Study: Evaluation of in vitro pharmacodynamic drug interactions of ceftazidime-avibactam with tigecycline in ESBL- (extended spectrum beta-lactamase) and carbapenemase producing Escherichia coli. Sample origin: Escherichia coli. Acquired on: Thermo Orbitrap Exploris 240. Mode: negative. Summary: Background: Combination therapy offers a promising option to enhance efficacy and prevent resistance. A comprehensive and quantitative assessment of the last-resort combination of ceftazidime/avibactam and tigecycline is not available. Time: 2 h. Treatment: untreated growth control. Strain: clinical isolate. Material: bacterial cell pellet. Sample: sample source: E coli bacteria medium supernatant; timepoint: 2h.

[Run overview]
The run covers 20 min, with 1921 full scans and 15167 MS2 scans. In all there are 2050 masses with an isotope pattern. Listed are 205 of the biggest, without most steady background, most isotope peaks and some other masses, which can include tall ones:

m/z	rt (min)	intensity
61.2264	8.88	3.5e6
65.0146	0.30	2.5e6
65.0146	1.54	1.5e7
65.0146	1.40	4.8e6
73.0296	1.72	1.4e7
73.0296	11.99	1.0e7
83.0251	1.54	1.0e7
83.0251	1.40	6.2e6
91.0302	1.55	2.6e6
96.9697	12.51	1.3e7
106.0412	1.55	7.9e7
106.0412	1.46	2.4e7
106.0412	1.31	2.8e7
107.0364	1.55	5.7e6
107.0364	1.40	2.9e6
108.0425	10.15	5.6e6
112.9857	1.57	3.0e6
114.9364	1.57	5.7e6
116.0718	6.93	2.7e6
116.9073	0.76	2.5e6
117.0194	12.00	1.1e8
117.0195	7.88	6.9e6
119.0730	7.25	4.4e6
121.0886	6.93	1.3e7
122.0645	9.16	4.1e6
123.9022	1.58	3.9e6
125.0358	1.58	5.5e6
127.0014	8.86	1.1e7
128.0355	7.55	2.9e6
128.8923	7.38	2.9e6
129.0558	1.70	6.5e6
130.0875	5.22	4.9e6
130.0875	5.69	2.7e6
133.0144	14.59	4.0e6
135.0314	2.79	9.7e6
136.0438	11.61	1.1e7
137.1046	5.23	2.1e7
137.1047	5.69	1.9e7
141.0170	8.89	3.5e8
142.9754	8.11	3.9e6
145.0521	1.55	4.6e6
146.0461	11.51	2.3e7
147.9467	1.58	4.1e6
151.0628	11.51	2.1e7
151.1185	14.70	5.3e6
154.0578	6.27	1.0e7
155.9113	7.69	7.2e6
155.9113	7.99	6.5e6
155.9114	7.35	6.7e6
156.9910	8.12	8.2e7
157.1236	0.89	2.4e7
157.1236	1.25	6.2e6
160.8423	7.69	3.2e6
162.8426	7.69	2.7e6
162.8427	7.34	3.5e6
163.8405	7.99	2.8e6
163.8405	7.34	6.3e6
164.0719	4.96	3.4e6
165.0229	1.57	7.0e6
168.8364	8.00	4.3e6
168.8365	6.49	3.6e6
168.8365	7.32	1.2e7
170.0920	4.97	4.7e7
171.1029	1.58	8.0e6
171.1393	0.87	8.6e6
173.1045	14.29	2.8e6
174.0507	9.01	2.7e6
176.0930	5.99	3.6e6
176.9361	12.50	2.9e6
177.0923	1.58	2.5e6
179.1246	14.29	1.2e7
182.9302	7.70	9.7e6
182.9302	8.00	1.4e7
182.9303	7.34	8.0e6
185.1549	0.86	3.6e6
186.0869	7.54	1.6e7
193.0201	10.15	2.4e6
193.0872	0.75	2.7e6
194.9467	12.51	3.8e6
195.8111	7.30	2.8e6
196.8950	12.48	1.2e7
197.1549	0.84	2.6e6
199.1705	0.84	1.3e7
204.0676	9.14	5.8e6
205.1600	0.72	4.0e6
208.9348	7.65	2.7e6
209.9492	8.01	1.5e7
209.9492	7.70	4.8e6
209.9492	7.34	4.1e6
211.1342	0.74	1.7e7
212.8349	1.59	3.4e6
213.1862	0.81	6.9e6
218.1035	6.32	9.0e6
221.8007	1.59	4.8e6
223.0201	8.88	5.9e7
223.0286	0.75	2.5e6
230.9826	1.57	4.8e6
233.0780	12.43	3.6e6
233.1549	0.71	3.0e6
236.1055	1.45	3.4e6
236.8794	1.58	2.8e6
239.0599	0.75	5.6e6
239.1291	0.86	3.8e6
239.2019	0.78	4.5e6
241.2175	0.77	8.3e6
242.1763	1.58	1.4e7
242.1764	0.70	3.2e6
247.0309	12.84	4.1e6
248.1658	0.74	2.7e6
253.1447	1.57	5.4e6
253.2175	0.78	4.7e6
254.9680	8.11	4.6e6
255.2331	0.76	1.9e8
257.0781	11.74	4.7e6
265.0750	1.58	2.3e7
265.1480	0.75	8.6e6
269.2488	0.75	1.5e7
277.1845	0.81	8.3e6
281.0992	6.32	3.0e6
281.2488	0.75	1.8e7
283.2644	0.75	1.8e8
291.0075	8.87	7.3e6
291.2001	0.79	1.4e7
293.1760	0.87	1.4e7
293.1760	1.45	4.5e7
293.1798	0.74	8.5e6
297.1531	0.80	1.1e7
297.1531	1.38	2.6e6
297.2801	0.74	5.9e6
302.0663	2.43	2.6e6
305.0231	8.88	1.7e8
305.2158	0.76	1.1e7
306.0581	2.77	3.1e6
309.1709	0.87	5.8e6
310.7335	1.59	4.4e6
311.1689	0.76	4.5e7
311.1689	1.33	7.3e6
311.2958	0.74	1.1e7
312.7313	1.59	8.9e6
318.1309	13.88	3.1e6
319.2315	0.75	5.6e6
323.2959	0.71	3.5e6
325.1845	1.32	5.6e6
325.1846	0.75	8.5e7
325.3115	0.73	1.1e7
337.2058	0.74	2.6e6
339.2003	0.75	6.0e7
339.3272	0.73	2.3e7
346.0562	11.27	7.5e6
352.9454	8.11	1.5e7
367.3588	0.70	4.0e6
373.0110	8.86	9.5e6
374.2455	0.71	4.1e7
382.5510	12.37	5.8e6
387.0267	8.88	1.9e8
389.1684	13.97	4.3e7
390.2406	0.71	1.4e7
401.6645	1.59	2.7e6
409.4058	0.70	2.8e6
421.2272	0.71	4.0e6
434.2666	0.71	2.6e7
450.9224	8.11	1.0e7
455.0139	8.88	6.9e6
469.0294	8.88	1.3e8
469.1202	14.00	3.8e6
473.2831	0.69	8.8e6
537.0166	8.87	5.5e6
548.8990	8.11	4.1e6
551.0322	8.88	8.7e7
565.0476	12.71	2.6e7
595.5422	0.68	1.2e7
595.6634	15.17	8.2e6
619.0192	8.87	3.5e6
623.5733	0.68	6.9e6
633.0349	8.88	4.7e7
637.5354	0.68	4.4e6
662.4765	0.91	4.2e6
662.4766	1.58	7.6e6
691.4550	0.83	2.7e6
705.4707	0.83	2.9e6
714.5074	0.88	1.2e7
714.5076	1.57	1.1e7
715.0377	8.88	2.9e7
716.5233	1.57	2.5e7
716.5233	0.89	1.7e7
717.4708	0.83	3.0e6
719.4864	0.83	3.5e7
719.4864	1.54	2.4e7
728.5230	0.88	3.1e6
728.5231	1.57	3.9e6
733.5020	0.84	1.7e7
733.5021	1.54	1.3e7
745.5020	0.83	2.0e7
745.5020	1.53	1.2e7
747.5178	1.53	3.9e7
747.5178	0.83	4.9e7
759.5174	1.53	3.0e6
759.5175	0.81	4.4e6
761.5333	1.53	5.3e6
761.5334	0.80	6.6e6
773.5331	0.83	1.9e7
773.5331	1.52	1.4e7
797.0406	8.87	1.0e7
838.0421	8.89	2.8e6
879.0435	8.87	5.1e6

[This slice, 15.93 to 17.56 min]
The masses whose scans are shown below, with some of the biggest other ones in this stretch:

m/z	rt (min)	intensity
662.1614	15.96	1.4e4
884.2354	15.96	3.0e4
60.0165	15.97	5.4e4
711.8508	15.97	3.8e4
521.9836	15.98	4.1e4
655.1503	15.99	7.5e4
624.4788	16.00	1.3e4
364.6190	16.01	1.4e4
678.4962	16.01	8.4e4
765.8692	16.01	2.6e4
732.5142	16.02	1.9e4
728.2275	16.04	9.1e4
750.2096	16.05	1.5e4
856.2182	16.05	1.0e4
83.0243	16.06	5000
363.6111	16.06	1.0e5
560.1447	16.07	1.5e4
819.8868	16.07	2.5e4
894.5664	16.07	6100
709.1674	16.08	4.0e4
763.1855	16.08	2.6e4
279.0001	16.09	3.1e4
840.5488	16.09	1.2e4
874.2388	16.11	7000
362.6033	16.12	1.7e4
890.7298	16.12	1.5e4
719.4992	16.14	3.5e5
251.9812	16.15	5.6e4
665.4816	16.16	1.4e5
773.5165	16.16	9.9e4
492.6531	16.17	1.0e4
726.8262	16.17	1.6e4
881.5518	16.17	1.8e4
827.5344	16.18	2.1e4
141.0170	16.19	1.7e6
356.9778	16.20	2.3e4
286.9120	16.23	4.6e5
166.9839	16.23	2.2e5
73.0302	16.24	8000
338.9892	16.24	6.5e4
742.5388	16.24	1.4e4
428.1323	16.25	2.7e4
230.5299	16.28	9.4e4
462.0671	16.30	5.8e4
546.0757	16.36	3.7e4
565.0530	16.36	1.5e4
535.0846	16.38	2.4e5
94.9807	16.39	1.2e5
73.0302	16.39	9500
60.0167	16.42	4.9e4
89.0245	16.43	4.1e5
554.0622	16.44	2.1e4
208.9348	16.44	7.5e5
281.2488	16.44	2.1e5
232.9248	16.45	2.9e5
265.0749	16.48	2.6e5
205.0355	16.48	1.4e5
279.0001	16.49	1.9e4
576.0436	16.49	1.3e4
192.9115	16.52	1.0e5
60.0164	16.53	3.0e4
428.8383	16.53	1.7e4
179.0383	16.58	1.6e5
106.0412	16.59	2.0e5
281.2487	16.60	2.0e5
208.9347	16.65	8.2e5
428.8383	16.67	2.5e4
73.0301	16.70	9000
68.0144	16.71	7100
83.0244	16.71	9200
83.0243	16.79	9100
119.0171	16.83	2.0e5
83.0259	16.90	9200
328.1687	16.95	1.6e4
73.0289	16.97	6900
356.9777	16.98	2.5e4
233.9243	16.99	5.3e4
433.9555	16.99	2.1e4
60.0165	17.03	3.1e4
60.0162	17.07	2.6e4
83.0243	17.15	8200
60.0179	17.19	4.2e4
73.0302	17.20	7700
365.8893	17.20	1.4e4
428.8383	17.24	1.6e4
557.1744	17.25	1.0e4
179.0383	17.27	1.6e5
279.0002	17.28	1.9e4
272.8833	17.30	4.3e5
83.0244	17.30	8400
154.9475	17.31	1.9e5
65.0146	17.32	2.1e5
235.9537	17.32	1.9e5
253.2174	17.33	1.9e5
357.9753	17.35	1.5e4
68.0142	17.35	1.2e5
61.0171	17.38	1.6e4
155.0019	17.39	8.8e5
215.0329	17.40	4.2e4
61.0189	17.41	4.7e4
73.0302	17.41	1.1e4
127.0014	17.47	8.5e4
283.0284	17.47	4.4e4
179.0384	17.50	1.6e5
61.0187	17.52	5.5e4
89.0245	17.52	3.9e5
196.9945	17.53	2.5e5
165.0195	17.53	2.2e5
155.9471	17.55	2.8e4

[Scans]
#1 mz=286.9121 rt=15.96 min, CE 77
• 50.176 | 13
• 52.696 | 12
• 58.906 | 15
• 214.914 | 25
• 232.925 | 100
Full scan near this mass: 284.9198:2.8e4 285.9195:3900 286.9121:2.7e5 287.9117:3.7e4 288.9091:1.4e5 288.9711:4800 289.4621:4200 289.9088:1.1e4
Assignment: Reads as inorganic or metal-containing ion. This scan alone may not settle the call.

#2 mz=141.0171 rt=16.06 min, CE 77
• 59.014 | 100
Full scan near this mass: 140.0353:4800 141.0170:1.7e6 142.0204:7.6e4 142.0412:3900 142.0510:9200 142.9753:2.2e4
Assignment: Best ion formula, uncertain: C4H6NaO4-. This ion alone may not settle the call.
Annotated peaks: 59.014 = C2H3O2-

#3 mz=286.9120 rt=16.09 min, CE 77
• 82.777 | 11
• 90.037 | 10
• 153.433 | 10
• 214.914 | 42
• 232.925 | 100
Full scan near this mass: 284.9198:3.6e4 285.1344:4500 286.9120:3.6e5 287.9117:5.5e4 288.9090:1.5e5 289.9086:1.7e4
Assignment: Reads as inorganic or metal-containing ion. This scan alone may not settle the call.

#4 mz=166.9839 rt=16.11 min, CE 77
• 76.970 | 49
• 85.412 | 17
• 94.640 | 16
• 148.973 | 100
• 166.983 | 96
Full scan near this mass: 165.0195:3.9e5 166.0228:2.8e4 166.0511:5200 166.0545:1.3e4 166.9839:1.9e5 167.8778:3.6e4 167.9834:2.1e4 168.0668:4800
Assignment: Reads as inorganic or metal-containing ion.

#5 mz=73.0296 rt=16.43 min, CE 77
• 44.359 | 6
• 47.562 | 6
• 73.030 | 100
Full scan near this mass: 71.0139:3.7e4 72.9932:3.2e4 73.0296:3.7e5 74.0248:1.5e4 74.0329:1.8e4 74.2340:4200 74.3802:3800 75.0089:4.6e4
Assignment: Ion formula C3H5O2-; adduct and structure open. This scan alone may not settle the call.

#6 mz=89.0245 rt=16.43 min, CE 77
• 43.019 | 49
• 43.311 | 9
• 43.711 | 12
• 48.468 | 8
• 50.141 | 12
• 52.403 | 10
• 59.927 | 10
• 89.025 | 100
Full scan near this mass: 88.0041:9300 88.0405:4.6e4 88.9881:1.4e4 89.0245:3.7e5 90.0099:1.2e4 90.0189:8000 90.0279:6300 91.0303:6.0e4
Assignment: Ion formula C3H5O3-; adduct and structure open. This scan alone may not settle the call.

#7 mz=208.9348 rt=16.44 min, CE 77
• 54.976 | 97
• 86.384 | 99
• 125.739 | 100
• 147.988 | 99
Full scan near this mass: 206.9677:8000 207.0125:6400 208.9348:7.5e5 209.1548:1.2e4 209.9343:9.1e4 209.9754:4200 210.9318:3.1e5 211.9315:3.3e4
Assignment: Best ion formula, uncertain: C5H3Cl2N2OS-. This scan alone may not settle the call. Some main peaks are unassigned, so the spectrum may be mixed.

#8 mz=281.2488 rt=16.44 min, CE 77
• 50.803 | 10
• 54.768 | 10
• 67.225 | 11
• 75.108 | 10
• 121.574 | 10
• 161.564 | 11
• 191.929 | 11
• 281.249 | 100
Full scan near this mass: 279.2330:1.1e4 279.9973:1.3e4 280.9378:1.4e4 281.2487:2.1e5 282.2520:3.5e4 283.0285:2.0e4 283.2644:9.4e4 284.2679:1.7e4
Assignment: Ion formula C18H33O2-; adduct and structure open. This scan alone may not settle the call.

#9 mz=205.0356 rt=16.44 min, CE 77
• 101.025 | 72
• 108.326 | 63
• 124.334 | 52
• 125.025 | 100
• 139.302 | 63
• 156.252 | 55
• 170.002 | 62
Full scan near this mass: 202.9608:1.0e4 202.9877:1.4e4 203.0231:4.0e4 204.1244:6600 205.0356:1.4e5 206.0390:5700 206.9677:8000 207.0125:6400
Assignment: Ion C7H9O7-, likely [M-H]- of C7H10O7; structure open.

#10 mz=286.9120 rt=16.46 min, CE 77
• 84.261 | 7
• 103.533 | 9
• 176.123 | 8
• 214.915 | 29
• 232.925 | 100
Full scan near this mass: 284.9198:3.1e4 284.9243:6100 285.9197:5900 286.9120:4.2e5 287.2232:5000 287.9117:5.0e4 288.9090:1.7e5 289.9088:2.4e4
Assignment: Reads as inorganic or metal-containing ion.

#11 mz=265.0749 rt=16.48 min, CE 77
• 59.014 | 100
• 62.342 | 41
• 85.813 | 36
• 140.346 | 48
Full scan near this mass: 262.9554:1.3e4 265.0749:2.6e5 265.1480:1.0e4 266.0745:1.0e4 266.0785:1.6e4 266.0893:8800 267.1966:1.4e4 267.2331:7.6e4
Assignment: Ion formula C10H17O6S-; adduct and structure open. This scan alone may not settle the call.

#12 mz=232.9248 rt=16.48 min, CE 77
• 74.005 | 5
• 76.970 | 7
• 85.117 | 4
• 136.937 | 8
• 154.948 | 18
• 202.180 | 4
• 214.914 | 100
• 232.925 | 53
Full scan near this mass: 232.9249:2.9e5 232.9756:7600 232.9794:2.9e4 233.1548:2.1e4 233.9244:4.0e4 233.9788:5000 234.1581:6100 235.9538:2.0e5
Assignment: Reads as inorganic or metal-containing ion.

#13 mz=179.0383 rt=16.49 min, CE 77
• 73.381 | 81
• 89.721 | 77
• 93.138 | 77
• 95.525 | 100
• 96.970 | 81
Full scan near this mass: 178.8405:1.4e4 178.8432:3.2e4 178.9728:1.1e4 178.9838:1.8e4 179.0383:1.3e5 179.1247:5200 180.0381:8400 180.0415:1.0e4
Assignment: Best ion formula, uncertain: C6H11O4S-. This scan alone may not settle the call. Some main peaks are unassigned, so the spectrum may be mixed.

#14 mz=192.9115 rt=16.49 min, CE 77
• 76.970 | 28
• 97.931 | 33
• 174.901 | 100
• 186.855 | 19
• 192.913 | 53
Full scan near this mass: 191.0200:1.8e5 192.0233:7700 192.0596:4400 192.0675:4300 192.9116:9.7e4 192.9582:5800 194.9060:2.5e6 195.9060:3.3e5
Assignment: Reads as inorganic or metal-containing ion. This scan alone may not settle the call.

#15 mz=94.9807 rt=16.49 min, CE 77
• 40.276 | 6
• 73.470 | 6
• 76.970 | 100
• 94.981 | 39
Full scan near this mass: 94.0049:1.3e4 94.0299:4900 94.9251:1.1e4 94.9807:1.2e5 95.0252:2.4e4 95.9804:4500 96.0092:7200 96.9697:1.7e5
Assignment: Ion formula CH3O3S-; adduct and structure open. This scan alone may not settle the call.
Structure candidates for CH4O3S [M-H]-, most likely first: Methanesulfonic acid, CS(=O)(=O)O: 0.26 | C=S(=O)(O)O: 0.04 | other: 0.70
Annotated peaks: 76.970 = CHO2S- | 94.981 = precursor

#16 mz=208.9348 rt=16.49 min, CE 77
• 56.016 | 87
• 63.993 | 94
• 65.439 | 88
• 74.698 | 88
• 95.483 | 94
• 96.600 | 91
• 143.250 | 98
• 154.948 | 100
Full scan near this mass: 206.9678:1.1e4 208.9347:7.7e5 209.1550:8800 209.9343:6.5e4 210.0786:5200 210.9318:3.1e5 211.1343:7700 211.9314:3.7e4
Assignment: Best ion formula, uncertain: C5H3Cl2N2OS-. This scan alone may not settle the call. Some main peaks are unassigned, so the spectrum may be mixed.

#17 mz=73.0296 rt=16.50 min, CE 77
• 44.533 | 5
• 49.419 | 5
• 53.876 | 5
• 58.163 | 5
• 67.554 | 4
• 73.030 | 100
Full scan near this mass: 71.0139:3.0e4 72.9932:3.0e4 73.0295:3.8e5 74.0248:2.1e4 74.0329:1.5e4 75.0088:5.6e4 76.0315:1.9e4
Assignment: Best ion formula, uncertain: C3H5O2-. This scan alone may not settle the call.

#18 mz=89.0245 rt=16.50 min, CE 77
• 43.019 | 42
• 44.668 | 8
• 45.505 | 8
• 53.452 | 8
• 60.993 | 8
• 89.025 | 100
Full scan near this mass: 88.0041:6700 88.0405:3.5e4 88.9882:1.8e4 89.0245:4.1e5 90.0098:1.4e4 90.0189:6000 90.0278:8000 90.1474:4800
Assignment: Ion formula C3H5O3-; adduct and structure open.
Annotated peaks: 43.019 = C2H3O- | 60.993 = CHO3- | 89.025 = precursor

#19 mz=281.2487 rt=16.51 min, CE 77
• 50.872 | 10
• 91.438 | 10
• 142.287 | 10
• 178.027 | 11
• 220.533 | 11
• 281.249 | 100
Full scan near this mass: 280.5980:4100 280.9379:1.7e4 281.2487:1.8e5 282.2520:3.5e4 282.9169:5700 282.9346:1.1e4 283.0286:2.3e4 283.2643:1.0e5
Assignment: Ion formula C18H33O2-; adduct and structure open. This scan alone may not settle the call.

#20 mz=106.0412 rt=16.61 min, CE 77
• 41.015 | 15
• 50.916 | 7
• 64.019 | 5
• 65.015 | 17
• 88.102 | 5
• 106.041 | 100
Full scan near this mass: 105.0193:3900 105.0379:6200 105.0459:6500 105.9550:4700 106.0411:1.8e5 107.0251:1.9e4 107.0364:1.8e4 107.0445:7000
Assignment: Ion C5H4N3-, likely [M-H]- of C5H5N3; structure open.
Annotated peaks: 64.019 = C4H2N- | 65.015 = C3HN2- | 106.041 = precursor

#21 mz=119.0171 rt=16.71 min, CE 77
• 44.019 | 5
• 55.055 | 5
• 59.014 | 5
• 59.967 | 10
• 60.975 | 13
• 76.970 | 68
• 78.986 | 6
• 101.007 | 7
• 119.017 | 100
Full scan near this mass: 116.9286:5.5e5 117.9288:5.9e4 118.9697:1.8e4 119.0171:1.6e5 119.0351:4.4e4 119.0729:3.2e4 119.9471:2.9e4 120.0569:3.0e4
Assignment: Best ion formula, uncertain: C4H7O2S-. Likely class: Sulfonyls.
Annotated peaks: 55.055 = C4H7- | 59.014 = C2H3O2- | 60.975 = CHOS- | 76.970 = CHO2S- | 78.986 = CH3O2S- | 101.007 = C4H5OS- | 119.017 = precursor

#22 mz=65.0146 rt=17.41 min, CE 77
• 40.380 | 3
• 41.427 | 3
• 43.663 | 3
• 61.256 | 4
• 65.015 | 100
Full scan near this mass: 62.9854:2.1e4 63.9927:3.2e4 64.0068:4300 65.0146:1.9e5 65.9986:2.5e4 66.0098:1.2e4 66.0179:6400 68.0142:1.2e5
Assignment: Best ion formula, uncertain: C3HN2-. This scan alone may not settle the call.

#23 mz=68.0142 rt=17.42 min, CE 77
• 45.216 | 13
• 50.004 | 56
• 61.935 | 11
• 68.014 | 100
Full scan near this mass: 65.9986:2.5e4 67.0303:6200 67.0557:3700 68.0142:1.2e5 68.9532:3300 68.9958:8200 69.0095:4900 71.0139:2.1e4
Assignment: Ion C3H2NO-, likely [M-H]- of C3H3NO; structure open. This scan alone may not settle the call.
Annotated peaks: 50.004 = C3N- | 68.014 = precursor

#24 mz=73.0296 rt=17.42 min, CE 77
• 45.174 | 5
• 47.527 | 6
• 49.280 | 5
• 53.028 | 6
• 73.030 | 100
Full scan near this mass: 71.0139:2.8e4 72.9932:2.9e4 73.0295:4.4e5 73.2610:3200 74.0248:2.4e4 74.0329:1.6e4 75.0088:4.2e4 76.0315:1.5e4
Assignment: Best ion formula, uncertain: C3H5O2-. This scan alone may not settle the call.

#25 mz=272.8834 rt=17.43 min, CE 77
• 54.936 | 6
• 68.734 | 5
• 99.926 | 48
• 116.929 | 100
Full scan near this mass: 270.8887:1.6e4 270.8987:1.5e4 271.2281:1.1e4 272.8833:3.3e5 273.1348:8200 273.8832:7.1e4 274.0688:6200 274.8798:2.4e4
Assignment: Reads as inorganic or metal-containing ion. This scan alone may not settle the call.

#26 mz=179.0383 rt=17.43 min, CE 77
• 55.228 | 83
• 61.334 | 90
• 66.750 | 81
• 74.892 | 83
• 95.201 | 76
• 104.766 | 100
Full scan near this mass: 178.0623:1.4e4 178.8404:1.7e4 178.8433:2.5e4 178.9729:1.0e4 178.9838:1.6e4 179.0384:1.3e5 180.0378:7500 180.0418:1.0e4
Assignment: Best ion formula, uncertain: C6H11O4S-. This scan alone may not settle the call. Some main peaks are unassigned, so the spectrum may be mixed.

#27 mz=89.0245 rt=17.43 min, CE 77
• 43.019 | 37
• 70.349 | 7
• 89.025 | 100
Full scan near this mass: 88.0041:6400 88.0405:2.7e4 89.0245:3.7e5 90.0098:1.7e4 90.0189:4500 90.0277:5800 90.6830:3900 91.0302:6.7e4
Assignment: Ion formula C3H5O3-; adduct and structure open. This scan alone may not settle the call.
Annotated peaks: 43.019 = C2H3O- | 89.025 = precursor

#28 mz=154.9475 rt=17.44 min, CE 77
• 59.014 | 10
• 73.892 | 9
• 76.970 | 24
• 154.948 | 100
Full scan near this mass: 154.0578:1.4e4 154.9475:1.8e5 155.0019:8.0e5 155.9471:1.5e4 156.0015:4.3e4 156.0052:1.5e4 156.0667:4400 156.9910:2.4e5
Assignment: Ion formula C2H3O4S2-; adduct and structure open. This scan alone may not settle the call. The spectrum may be mixed.
Annotated peaks: 59.014 = C2H3O2- | 76.970 = CHO2S- | 154.948 = precursor

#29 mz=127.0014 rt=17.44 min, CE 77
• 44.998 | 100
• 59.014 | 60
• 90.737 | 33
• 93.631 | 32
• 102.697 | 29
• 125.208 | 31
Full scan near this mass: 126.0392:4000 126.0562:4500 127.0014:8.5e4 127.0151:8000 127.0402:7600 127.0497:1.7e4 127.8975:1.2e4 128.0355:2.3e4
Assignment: Probably not a sample metabolite as such: salt cluster ion, C3H4O4Na-.

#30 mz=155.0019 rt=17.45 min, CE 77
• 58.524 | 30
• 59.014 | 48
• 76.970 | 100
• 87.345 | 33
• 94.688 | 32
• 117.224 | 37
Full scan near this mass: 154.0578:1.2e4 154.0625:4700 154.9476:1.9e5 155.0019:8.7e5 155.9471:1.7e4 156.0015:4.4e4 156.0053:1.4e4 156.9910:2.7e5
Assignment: Best ion formula, uncertain: C3H7O5S-.
Structure candidates, most likely first: LLQ, O=S(=O)(O)CC(O)CO as [M-H]-: 0.06 | methyl hydroxymethanesulfinate, COS(=O)CO as [M+HCOO]-: 0.04 | 1,2,3-trihydroxypropane-1-sulfinic acid, O=S(O)C(O)C(O)CO as [M-H]-: 0.04 | other: 0.86
Annotated peaks: 59.014 = C2H3O2- | 76.970 = CHO2S-

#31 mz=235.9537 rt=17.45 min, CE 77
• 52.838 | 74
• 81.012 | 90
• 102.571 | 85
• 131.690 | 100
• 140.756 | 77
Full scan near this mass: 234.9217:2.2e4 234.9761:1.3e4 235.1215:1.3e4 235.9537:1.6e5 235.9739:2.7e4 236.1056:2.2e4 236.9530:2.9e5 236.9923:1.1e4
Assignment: Reads as inorganic or metal-containing ion. This scan alone may not settle the call.

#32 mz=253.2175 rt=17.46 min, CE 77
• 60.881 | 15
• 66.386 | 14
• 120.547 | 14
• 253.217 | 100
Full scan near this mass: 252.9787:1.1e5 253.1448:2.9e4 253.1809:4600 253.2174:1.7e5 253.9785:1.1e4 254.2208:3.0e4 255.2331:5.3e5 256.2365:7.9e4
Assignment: Ion formula C16H29O2-; adduct and structure open. This scan alone may not settle the call.

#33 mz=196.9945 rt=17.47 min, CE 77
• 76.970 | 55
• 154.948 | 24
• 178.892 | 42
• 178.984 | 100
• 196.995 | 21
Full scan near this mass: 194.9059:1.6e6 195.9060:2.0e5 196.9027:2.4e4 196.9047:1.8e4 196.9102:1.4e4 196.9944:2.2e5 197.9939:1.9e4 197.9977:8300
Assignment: Reads as inorganic or metal-containing ion.

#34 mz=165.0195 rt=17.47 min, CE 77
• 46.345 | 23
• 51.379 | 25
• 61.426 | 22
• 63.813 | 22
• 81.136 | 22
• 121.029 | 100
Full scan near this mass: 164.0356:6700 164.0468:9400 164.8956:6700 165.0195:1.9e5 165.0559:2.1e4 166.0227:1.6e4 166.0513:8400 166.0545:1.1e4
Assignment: Ion formula C8H5O4-; adduct and structure open. This scan alone may not settle the call. Some main peaks are unassigned, so the spectrum may be mixed.

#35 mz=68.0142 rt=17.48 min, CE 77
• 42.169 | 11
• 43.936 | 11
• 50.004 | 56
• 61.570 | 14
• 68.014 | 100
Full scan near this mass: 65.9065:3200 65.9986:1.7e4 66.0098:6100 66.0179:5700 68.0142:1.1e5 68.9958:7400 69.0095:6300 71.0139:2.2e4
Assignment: Ion C3H2NO-, likely [M-H]- of C3H3NO; structure open.
Structure candidates for C3H3NO [M-H]-, most likely first: Propiolamide, C#CC(N)=O: 0.05 | 2-aminocycloprop-2-en-1-one, Nc1cc1=O: 0.04 | 3-oxopropanenitrile, N#CCC=O: 0.03 | other: 0.88
Annotated peaks: 50.004 = C3N- | 68.014 = precursor

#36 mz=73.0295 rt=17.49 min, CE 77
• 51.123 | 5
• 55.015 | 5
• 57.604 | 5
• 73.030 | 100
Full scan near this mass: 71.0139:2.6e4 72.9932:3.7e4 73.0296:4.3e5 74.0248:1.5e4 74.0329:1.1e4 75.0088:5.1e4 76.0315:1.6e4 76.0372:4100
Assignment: Best ion formula, uncertain: C3H5O2-. This scan alone may not settle the call.

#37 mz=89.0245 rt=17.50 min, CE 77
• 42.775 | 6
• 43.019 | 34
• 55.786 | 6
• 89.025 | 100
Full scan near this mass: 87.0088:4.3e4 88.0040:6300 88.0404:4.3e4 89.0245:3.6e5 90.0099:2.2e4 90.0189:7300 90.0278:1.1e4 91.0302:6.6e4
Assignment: Ion formula C3H5O3-; adduct and structure open. This scan alone may not settle the call.
Annotated peaks: 43.019 = C2H3O- | 89.025 = precursor

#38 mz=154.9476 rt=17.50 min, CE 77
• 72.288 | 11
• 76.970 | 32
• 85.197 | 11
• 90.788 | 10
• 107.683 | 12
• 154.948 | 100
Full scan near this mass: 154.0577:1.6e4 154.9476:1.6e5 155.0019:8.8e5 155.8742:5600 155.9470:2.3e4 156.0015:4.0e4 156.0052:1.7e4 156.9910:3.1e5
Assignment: Ion formula C2H3O4S2-; adduct and structure open. This scan alone may not settle the call. The spectrum may be mixed.

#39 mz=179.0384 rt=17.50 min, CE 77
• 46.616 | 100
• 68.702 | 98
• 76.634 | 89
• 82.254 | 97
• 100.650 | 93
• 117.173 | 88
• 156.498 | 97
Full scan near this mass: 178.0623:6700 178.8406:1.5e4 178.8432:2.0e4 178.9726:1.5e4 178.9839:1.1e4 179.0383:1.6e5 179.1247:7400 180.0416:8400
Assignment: Best ion formula, uncertain: C6H11O4S-. This scan alone may not settle the call. Some main peaks are unassigned, so the spectrum may be mixed.

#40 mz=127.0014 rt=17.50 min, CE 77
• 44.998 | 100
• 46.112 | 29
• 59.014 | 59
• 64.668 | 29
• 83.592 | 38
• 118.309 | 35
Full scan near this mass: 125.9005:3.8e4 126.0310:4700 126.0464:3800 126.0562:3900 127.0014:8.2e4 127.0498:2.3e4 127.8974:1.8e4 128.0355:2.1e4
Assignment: Probably not a sample metabolite as such: salt cluster ion, C3H4O4Na-.

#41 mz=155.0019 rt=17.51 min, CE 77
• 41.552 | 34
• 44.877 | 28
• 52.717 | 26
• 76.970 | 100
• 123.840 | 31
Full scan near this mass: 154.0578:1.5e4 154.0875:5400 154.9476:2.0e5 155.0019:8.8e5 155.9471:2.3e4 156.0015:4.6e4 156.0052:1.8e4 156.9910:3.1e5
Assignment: Best ion formula, uncertain: C3H7O5S-. This scan alone may not settle the call.

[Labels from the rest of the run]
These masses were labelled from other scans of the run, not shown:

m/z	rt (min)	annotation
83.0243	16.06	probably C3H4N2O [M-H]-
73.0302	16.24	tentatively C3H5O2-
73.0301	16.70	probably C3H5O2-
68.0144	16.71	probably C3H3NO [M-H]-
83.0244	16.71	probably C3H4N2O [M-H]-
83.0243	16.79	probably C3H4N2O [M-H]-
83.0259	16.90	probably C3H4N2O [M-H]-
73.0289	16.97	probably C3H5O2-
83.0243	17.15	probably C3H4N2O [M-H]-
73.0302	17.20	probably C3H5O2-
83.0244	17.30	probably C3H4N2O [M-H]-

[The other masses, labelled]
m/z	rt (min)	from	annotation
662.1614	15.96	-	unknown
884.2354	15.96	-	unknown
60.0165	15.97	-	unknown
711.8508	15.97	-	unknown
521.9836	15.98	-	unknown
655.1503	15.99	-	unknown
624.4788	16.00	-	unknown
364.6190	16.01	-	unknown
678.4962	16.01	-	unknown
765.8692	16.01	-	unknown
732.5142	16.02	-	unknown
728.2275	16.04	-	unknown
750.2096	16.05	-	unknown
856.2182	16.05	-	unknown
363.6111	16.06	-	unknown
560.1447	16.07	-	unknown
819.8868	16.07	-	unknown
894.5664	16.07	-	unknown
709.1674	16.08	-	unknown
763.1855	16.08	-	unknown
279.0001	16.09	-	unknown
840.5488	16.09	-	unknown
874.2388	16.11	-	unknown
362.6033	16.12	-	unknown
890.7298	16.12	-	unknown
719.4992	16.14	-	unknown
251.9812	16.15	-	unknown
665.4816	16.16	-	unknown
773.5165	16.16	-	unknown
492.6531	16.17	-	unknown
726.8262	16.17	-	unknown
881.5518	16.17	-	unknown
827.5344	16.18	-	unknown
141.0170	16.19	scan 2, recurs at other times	tentatively C4H6NaO4- (perhaps background, or a peak's tail)
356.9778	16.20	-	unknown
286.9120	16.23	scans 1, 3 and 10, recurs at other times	probably an inorganic or metal-containing ion (perhaps background, or a peak's tail)
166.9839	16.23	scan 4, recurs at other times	probably an inorganic or metal-containing ion (perhaps background, or a peak's tail)
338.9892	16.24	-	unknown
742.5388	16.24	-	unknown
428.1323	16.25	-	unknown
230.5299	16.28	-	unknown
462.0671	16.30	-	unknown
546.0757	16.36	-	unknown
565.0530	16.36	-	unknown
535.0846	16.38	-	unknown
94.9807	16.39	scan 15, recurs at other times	probably CH3O3S- (perhaps background, or a peak's tail)
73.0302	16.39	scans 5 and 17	probably C3H5O2-
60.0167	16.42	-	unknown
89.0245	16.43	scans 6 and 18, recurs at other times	probably C3H5O3- (perhaps background, or a peak's tail)
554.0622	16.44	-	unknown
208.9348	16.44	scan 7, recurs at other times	tentatively C5H3Cl2N2OS- (the spectrum may be mixed) (perhaps background, or a peak's tail)
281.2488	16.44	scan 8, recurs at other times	probably C18H33O2- (perhaps background, or a peak's tail)
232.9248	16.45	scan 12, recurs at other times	probably an inorganic or metal-containing ion (perhaps background, or a peak's tail)
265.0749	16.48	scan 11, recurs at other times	probably C10H17O6S- (perhaps background, or a peak's tail)
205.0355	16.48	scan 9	probably C7H10O7 [M-H]-
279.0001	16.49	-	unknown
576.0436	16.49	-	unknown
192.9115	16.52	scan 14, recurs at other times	probably an inorganic or metal-containing ion (perhaps background, or a peak's tail)
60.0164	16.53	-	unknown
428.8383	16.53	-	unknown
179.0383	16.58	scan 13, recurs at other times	tentatively C6H11O4S- (the spectrum may be mixed) (perhaps background, or a peak's tail)
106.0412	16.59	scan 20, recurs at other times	probably C5H5N3 [M-H]- (perhaps background, or a peak's tail)
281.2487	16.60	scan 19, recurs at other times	probably C18H33O2- (perhaps background, or a peak's tail)
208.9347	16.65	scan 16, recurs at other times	tentatively C5H3Cl2N2OS- (the spectrum may be mixed) (perhaps background, or a peak's tail)
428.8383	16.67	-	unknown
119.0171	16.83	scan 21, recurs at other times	tentatively C4H7O2S- (perhaps background, or a peak's tail)
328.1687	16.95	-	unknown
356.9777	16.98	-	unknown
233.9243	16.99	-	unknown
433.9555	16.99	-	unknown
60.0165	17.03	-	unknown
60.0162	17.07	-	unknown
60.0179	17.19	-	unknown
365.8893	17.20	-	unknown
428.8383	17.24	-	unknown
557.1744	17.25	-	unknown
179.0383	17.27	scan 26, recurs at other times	tentatively C6H11O4S- (the spectrum may be mixed) (perhaps background, or a peak's tail)
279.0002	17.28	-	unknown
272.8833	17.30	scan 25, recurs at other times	probably an inorganic or metal-containing ion (perhaps background, or a peak's tail)
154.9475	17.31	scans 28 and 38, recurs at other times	probably C2H3O4S2- (the spectrum may be mixed) (perhaps background, or a peak's tail)
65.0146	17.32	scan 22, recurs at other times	tentatively C3HN2- (perhaps background, or a peak's tail)
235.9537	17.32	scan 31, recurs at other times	probably an inorganic or metal-containing ion (perhaps background, or a peak's tail)
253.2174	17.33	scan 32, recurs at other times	probably C16H29O2- (perhaps background, or a peak's tail)
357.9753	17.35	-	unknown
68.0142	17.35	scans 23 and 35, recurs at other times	probably C3H3NO [M-H]- (perhaps background, or a peak's tail)
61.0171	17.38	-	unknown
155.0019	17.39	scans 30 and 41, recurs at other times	tentatively C3H7O5S- (perhaps background, or a peak's tail)
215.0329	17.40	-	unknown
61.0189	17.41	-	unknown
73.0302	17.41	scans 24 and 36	tentatively C3H5O2-
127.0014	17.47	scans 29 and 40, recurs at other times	probably a salt cluster ion (perhaps background, or a peak's tail)
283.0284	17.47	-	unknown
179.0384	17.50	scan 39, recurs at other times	tentatively C6H11O4S- (the spectrum may be mixed) (perhaps background, or a peak's tail)
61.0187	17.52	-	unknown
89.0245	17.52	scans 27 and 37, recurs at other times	probably C3H5O3- (perhaps background, or a peak's tail)
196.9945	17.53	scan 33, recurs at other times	probably an inorganic or metal-containing ion (perhaps background, or a peak's tail)
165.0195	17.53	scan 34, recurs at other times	probably C8H5O4- (the spectrum may be mixed) (perhaps background, or a peak's tail)
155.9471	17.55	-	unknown